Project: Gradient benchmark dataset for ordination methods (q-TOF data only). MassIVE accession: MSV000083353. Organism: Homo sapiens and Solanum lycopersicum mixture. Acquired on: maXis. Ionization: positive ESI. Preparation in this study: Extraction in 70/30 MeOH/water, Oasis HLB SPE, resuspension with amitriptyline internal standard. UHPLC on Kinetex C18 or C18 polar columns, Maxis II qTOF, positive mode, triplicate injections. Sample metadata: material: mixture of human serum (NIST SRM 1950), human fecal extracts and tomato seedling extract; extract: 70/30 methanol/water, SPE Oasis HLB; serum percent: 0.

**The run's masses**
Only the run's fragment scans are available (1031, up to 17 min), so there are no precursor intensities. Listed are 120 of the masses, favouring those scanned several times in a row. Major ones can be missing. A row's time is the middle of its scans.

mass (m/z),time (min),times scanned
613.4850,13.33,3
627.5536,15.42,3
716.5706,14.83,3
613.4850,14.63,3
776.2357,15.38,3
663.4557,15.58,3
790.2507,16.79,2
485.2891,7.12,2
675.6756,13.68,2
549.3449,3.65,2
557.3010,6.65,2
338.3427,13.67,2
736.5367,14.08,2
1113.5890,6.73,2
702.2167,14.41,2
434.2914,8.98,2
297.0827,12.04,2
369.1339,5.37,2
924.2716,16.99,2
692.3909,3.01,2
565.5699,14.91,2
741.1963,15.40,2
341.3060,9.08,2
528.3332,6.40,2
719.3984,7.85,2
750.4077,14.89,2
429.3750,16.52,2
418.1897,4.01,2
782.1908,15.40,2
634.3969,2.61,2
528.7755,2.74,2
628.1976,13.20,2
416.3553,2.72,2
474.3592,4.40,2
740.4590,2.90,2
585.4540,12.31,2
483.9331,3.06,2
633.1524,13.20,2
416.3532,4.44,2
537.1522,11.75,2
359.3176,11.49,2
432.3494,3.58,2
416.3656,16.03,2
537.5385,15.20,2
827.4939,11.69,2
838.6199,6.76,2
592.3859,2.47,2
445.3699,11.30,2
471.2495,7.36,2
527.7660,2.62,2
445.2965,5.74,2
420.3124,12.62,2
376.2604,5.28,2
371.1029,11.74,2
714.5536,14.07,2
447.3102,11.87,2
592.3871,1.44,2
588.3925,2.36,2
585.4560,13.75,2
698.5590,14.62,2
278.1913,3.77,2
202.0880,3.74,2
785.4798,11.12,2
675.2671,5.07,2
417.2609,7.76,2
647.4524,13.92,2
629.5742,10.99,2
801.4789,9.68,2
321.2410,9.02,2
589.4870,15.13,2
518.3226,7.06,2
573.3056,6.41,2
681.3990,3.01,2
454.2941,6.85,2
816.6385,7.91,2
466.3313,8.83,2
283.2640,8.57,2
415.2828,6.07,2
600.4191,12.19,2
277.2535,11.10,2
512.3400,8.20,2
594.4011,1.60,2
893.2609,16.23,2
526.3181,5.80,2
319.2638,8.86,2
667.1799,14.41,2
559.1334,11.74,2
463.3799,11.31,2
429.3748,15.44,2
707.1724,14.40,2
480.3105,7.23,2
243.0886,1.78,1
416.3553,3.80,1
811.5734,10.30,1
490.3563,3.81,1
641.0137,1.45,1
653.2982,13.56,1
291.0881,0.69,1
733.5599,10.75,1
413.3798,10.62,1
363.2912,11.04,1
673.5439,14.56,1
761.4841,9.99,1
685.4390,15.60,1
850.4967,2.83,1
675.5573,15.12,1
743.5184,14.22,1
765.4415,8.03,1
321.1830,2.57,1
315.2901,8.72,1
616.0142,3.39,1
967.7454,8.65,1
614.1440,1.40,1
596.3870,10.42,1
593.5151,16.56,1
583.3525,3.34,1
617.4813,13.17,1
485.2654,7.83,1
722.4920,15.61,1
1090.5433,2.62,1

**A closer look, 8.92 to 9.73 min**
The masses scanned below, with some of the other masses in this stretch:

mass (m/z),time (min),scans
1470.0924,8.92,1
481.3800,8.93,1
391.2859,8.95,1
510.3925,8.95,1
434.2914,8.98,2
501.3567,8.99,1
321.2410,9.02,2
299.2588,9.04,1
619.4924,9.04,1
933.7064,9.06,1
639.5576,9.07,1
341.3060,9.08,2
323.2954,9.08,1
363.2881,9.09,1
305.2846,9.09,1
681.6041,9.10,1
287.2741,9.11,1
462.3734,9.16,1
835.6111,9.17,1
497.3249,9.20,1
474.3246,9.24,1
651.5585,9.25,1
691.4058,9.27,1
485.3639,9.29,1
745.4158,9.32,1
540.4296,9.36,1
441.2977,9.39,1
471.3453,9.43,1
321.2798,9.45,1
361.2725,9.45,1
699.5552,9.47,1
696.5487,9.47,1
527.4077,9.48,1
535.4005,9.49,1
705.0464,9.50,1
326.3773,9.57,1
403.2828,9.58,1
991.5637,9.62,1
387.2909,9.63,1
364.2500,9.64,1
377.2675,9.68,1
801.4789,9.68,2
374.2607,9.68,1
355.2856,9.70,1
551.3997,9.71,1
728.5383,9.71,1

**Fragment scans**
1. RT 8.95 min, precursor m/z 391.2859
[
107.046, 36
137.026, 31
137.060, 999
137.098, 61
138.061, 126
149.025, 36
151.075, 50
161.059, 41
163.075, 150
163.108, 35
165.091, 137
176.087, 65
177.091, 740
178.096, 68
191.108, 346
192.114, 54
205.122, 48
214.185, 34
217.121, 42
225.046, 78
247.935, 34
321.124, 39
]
C24H39O4+; most likely C24H38O4 as [M+H]+. No structure assigned.
Annotated peaks: 137.060 = C8H9O2+ | 151.075 = C9H11O2+ | 163.075 = C10H11O2+ | 165.091 = C10H13O2+ | 177.091 = C11H13O2+ | 191.108 = C12H15O2+ | 205.122 = C13H17O2+

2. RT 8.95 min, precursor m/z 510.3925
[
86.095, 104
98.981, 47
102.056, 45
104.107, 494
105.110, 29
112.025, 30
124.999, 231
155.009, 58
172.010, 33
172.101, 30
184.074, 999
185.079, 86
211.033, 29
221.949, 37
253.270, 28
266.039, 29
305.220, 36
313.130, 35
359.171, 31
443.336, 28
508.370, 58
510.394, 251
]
Tentatively the lipid LPC O-18:0 (C26H56NO6P, [M+H]+). This scan alone may not settle the call.
Annotated peaks: 104.107 = C5H14NO+ | 124.999 = C2H6O4P+ | 184.074 = C5H15NO4P+ | 510.394 = C26H57NO6P+ precursor

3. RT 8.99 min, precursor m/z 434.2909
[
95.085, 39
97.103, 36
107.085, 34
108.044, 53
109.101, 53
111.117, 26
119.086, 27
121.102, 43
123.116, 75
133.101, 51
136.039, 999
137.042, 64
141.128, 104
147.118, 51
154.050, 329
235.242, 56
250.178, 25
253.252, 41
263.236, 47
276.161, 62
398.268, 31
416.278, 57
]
Ion formula C25H40NO5+; adduct and structure open. Class: Benzene and substituted derivatives.
Annotated peaks: 108.044 = C6H6NO+ | 109.101 = C8H13+ | 121.102 = C9H13+ | 133.101 = C10H13+ | 136.039 = C7H6NO2+ | 141.128 = C9H17O+ | 147.118 = C11H15+ | 154.050 = C7H8NO3+ | 235.242 = C17H31+ | 253.252 = C17H33O+ | 263.236 = C18H31O+ | 276.161 = C16H22NO3+ | 416.278 = C25H38NO4+ (loss of H2O)

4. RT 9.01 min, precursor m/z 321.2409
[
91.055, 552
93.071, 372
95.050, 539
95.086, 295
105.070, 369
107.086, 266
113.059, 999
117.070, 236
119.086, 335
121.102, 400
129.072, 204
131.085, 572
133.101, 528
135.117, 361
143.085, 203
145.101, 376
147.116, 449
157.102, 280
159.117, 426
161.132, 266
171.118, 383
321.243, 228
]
Tentative composition C18H34NaO3+. This scan alone may not settle the call.
Annotated peaks: 93.071 = C7H9+ | 95.050 = C6H7O+ | 95.086 = C7H11+ | 105.070 = C8H9+ | 107.086 = C8H11+ | 113.059 = C6H9O2+ | 117.070 = C9H9+ | 119.086 = C9H11+ | 121.102 = C9H13+ | 131.085 = C10H11+ | 133.101 = C10H13+ | 135.117 = C10H15+ | 145.101 = C11H13+ | 147.116 = C11H15+ | 159.117 = C12H15+ | 161.132 = C12H17+ | 321.243 = C18H34NaO3+ precursor

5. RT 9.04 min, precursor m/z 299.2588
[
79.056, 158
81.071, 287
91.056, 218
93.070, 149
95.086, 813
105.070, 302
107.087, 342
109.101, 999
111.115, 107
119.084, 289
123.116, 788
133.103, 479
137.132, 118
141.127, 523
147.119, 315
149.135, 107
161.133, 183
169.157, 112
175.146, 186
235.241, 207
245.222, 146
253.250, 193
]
Ion formula C18H35O3+; adduct and structure open. This ion alone may not settle the call.
Annotated peaks: 93.070 = C7H9+ | 95.086 = C7H11+ | 105.070 = C8H9+ | 109.101 = C8H13+ | 123.116 = C9H15+ | 137.132 = C10H17+ | 141.127 = C9H17O+ | 161.133 = C12H17+ | 235.241 = C17H31+ (loss of CH2O2 + H2O)

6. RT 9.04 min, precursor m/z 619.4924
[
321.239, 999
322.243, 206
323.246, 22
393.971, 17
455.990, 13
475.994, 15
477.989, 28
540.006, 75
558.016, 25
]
Ion formula C36H68NaO6+; adduct and structure open.
Annotated peaks: 321.239 = C18H34NaO3+

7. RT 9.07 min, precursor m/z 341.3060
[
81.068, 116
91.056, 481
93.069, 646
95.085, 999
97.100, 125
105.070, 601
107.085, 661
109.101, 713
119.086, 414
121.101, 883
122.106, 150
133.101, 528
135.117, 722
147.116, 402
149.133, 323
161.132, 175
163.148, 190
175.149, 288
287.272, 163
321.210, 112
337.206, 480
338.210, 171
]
Ion formula C21H41O3+; adduct and structure open.
Annotated peaks: 93.069 = C7H9+ | 95.085 = C7H11+ | 97.100 = C7H13+ | 105.070 = C8H9+ | 107.085 = C8H11+ | 109.101 = C8H13+ | 119.086 = C9H11+ | 121.101 = C9H13+ | 133.101 = C10H13+ | 135.117 = C10H15+ | 147.116 = C11H15+ | 149.133 = C11H17+ | 161.132 = C12H17+ | 163.148 = C12H19+ | 175.149 = C13H19+ | 287.272 = C21H35+ (loss of 3 H2O)

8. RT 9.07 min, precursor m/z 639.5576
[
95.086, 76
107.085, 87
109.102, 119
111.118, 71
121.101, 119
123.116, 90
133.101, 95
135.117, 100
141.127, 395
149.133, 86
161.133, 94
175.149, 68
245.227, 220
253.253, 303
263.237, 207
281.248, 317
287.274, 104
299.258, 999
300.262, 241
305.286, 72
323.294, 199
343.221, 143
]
Formula candidates: C39H75O6+, score 0.85. The first would be C39H74O6 as [M+H]+. Under C39H75O6+: fragment formulas: 323.294 C21H39O2+, 299.258 C18H35O3+, 287.274 C21H35+, 281.248 C18H33O2+, 263.237 C18H31O+, 253.253 C17H33O+, 245.227 C18H29+, 175.149 C13H19+, 161.133 C12H17+, 149.133 C11H17+, 141.127 C9H17O+, 135.117 C10H15+, 133.101 C10H13+, 123.116 C9H15+, 121.101 C9H13+, 111.118 C8H15+, 109.102 C8H13+, 107.085 C8H11+, 95.086 C7H11+.

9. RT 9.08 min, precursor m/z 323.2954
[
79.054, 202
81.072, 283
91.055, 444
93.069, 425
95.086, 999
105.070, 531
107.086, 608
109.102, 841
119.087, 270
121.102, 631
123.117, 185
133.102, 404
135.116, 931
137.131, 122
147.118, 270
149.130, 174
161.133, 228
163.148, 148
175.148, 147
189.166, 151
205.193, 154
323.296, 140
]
Ion formula C21H39O2+; adduct and structure open.
Annotated peaks: 79.054 = C6H7+ | 91.055 = C7H7+ | 93.069 = C7H9+ | 95.086 = C7H11+ | 105.070 = C8H9+ | 107.086 = C8H11+ | 109.102 = C8H13+ | 119.087 = C9H11+ | 121.102 = C9H13+ | 123.117 = C9H15+ | 133.102 = C10H13+ | 135.116 = C10H15+ | 147.118 = C11H15+ | 161.133 = C12H17+ | 163.148 = C12H19+ | 175.148 = C13H19+ | 323.296 = C21H39O2+ precursor

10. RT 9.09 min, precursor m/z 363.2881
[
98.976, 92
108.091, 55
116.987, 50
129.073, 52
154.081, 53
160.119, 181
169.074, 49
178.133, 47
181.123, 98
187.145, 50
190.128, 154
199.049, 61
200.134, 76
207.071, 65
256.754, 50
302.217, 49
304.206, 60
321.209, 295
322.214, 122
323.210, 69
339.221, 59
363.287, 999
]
Ion formula C21H40NaO3+; adduct and structure open. This ion alone may not settle the call.

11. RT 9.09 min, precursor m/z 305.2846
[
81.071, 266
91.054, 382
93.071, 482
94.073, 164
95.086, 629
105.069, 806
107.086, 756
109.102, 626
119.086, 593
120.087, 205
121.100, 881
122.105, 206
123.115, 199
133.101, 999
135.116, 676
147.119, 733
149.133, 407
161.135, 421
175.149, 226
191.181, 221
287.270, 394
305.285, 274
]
Ion formula C21H37O+; adduct and structure open. This ion alone may not settle the call.
Annotated peaks: 91.054 = C7H7+ | 95.086 = C7H11+ | 105.069 = C8H9+ | 107.086 = C8H11+ | 109.102 = C8H13+ | 119.086 = C9H11+ | 121.100 = C9H13+ | 133.101 = C10H13+ | 149.133 = C11H17+ | 175.149 = C13H19+ | 305.285 = C21H37O+ precursor

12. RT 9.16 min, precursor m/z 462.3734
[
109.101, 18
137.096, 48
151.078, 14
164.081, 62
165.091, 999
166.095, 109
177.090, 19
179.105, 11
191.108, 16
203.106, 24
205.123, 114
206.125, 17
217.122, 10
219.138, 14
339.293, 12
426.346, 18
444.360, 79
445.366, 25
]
Formula candidates: C25H53NO4P+, score 0.79. The first would be C25H52NO4P as [M+H]+. Under C25H53NO4P+: fragments: 444.360 C25H51NO3P+, 137.096 C9H13O+.

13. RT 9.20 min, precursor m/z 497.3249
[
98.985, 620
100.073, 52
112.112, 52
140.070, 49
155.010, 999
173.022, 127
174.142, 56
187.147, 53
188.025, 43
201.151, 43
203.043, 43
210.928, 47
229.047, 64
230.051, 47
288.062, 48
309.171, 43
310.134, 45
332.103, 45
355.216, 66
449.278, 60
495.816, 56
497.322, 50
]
Likely the lipid LPG O-18:1 (C24H49O8P, [M+H]+). This scan alone may not settle the call.
Annotated peaks: 98.985 = H4O4P+ | 155.010 = C3H8O5P+ | 187.147 = C14H19+ | 229.047 = C6H14O7P+ | 497.322 = C24H50O8P+ precursor

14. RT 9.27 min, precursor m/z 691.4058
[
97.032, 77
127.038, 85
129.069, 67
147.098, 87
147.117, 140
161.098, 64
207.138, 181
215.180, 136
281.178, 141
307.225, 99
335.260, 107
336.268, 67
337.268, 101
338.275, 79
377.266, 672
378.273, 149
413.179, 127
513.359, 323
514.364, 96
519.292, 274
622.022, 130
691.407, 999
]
Tentative composition C36H60NaO11+.
Annotated peaks: 147.117 = C11H15+ | 207.138 = C13H19O2+ | 215.180 = C16H23+ | 307.225 = C17H32NaO3+ | 335.260 = C21H35O3+ | 377.266 = C21H38NaO4+ | 513.359 = C32H49O5+ | 519.292 = C27H44NaO8+ | 691.407 = C36H60NaO11+ precursor

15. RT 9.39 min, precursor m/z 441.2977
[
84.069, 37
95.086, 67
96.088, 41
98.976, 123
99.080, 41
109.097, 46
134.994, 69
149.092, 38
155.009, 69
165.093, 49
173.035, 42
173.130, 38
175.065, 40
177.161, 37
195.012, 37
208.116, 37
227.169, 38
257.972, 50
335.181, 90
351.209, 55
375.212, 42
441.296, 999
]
Tentative composition C26H42NaO4+. This scan alone may not settle the call.

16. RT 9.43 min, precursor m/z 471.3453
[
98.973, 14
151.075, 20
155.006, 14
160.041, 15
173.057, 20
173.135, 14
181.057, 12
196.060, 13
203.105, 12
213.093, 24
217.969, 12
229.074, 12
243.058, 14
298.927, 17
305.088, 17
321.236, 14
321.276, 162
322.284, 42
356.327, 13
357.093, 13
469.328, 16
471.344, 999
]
Tentative composition C28H48NaO4+. This scan alone may not settle the call.
Annotated peaks: 151.075 = C9H11O2+ | 173.057 = C9H10NaO2+ | 203.105 = C11H16NaO2+ | 321.276 = C19H38NaO2+ | 471.344 = C28H48NaO4+ precursor

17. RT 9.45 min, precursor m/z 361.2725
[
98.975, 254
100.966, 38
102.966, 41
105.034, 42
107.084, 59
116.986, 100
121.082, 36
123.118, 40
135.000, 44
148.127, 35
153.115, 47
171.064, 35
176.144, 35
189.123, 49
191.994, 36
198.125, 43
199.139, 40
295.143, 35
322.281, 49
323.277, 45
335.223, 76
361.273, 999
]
Ion formula C21H38NaO3+; adduct and structure open. This ion alone may not settle the call.

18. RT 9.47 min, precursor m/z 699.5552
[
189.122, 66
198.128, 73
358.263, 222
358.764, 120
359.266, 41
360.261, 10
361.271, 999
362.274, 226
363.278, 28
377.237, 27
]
Tentative composition C42H76NaO6+.
Annotated peaks: 361.271 = C21H38NaO3+

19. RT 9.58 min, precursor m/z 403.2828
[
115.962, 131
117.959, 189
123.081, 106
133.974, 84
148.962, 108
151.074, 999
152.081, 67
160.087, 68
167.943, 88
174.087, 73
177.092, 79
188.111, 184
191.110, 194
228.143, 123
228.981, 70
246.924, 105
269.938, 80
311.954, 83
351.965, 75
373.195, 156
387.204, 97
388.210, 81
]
Fragments with one fitting formula: 174.087 C6H12N3O3+, 160.087 C9H10N3+, 123.081 C8H11O+.

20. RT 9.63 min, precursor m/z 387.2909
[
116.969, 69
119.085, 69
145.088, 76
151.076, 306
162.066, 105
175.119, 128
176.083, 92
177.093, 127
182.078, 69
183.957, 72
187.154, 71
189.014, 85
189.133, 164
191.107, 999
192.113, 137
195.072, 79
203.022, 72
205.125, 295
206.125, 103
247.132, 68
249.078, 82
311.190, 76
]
Tentative composition C25H39O3+.
Annotated peaks: 119.085 = C9H11+ | 151.076 = C9H11O2+ | 191.107 = C12H15O2+ | 247.132 = C15H19O3+
Structure candidates for C25H38O3 [M+H]+, most likely first: C=C(C)CCC(C(C)=O)C(C=CC)c1c(OC)cc(CCCCC)cc1OC, p=10% | C=CC1(CCC=C(C)C)CC(CC(C)C)C2=C(O1)C(C)(C)C(=O)C(C)(C)C2=O, p=4% | other, p=86%

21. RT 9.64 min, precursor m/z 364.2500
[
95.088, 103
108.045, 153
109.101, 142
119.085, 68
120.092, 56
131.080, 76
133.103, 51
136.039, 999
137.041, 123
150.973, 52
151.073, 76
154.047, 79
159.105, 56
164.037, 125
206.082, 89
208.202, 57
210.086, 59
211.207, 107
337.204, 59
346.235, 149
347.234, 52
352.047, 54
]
C21H34NO4+; most likely C21H33NO4 as [M+H]+. No structure assigned.
Annotated peaks: 108.045 = C6H6NO+ | 109.101 = C8H13+ | 119.085 = C9H11+ | 136.039 = C7H6NO2+ | 206.082 = C11H12NO3+ | 211.207 = C14H27O+
Structure candidates for C21H33NO4 [M+H]+, most likely first: 2-hydroxy-5-(tetradecanoylamino)benzoic acid, CCCCCCCCCCCCCC(=O)Nc1ccc(O)c(C(=O)O)c1, p=14% | Anthocidin B, CCCCCCCCCCCCOC(=O)c1cc(O)ccc1NC(C)=O, p=3% | other, p=83%

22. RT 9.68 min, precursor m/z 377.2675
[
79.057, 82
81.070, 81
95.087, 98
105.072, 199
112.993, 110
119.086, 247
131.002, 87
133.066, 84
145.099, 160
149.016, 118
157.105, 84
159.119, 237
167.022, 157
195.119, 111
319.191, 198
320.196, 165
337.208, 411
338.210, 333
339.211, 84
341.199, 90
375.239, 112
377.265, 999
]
Tentative composition C21H38NaO4+. This scan alone may not settle the call.

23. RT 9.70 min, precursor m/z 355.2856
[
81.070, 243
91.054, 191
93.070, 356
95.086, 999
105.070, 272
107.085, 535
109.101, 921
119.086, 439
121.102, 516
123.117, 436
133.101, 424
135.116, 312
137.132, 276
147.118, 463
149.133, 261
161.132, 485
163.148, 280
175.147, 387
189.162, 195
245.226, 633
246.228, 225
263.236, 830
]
C21H39O4+; most likely C21H38O4 as [M+H]+. No structure assigned.
Annotated peaks: 81.070 = C6H9+ | 91.054 = C7H7+ | 93.070 = C7H9+ | 95.086 = C7H11+ | 105.070 = C8H9+ | 107.085 = C8H11+ | 109.101 = C8H13+ | 119.086 = C9H11+ | 121.102 = C9H13+ | 123.117 = C9H15+ | 133.101 = C10H13+ | 135.116 = C10H15+ | 137.132 = C10H17+ | 147.118 = C11H15+ | 149.133 = C11H17+ | 161.132 = C12H17+ | 163.148 = C12H19+ | 175.147 = C13H19+ | 245.226 = C18H29+ | 263.236 = C18H31O+ (loss of C3H8O3)

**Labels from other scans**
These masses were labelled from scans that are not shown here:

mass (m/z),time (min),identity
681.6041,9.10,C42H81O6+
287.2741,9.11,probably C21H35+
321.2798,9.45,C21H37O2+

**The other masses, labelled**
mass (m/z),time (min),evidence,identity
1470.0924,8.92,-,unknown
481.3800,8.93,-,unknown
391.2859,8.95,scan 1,probably C24H38O4 [M+H]+
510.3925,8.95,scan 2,"tentatively LPC O-18:0, C26H56NO6P [M+H]+"
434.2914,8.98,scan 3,C25H40NO5+
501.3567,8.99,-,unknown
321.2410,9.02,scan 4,tentatively C18H34NaO3+
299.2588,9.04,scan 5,probably C18H35O3+
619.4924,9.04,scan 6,C36H68NaO6+
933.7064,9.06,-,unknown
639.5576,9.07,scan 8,unknown
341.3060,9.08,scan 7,C21H41O3+
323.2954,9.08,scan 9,C21H39O2+
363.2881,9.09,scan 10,probably C21H40NaO3+
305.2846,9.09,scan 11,probably C21H37O+
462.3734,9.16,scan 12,unknown
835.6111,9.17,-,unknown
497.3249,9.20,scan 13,"likely LPG O-18:1, C24H49O8P [M+H]+"
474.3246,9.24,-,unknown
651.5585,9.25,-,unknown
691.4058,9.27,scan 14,tentatively C36H60NaO11+
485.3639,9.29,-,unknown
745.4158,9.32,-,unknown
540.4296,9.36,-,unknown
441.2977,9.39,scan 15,tentatively C26H42NaO4+
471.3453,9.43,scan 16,tentatively C28H48NaO4+
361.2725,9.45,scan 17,probably C21H38NaO3+
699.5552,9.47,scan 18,tentatively C42H76NaO6+
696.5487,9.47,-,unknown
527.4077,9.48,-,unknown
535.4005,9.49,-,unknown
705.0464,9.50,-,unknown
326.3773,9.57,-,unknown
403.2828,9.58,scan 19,unknown
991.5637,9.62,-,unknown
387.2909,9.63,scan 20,tentatively C25H39O3+
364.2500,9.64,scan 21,probably C21H33NO4 [M+H]+
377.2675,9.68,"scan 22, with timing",probably [M+Na]+ of the molecule that gives 355.2856 (C21H38O4)
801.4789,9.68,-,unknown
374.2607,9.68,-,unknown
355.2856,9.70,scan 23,probably C21H38O4 [M+H]+
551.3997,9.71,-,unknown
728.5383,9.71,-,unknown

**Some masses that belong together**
- At 9.70 min, 2 masses probably come from one molecule, C21H38O4: 355.2856 [M+H]+ and 377.2675 [M+Na]+.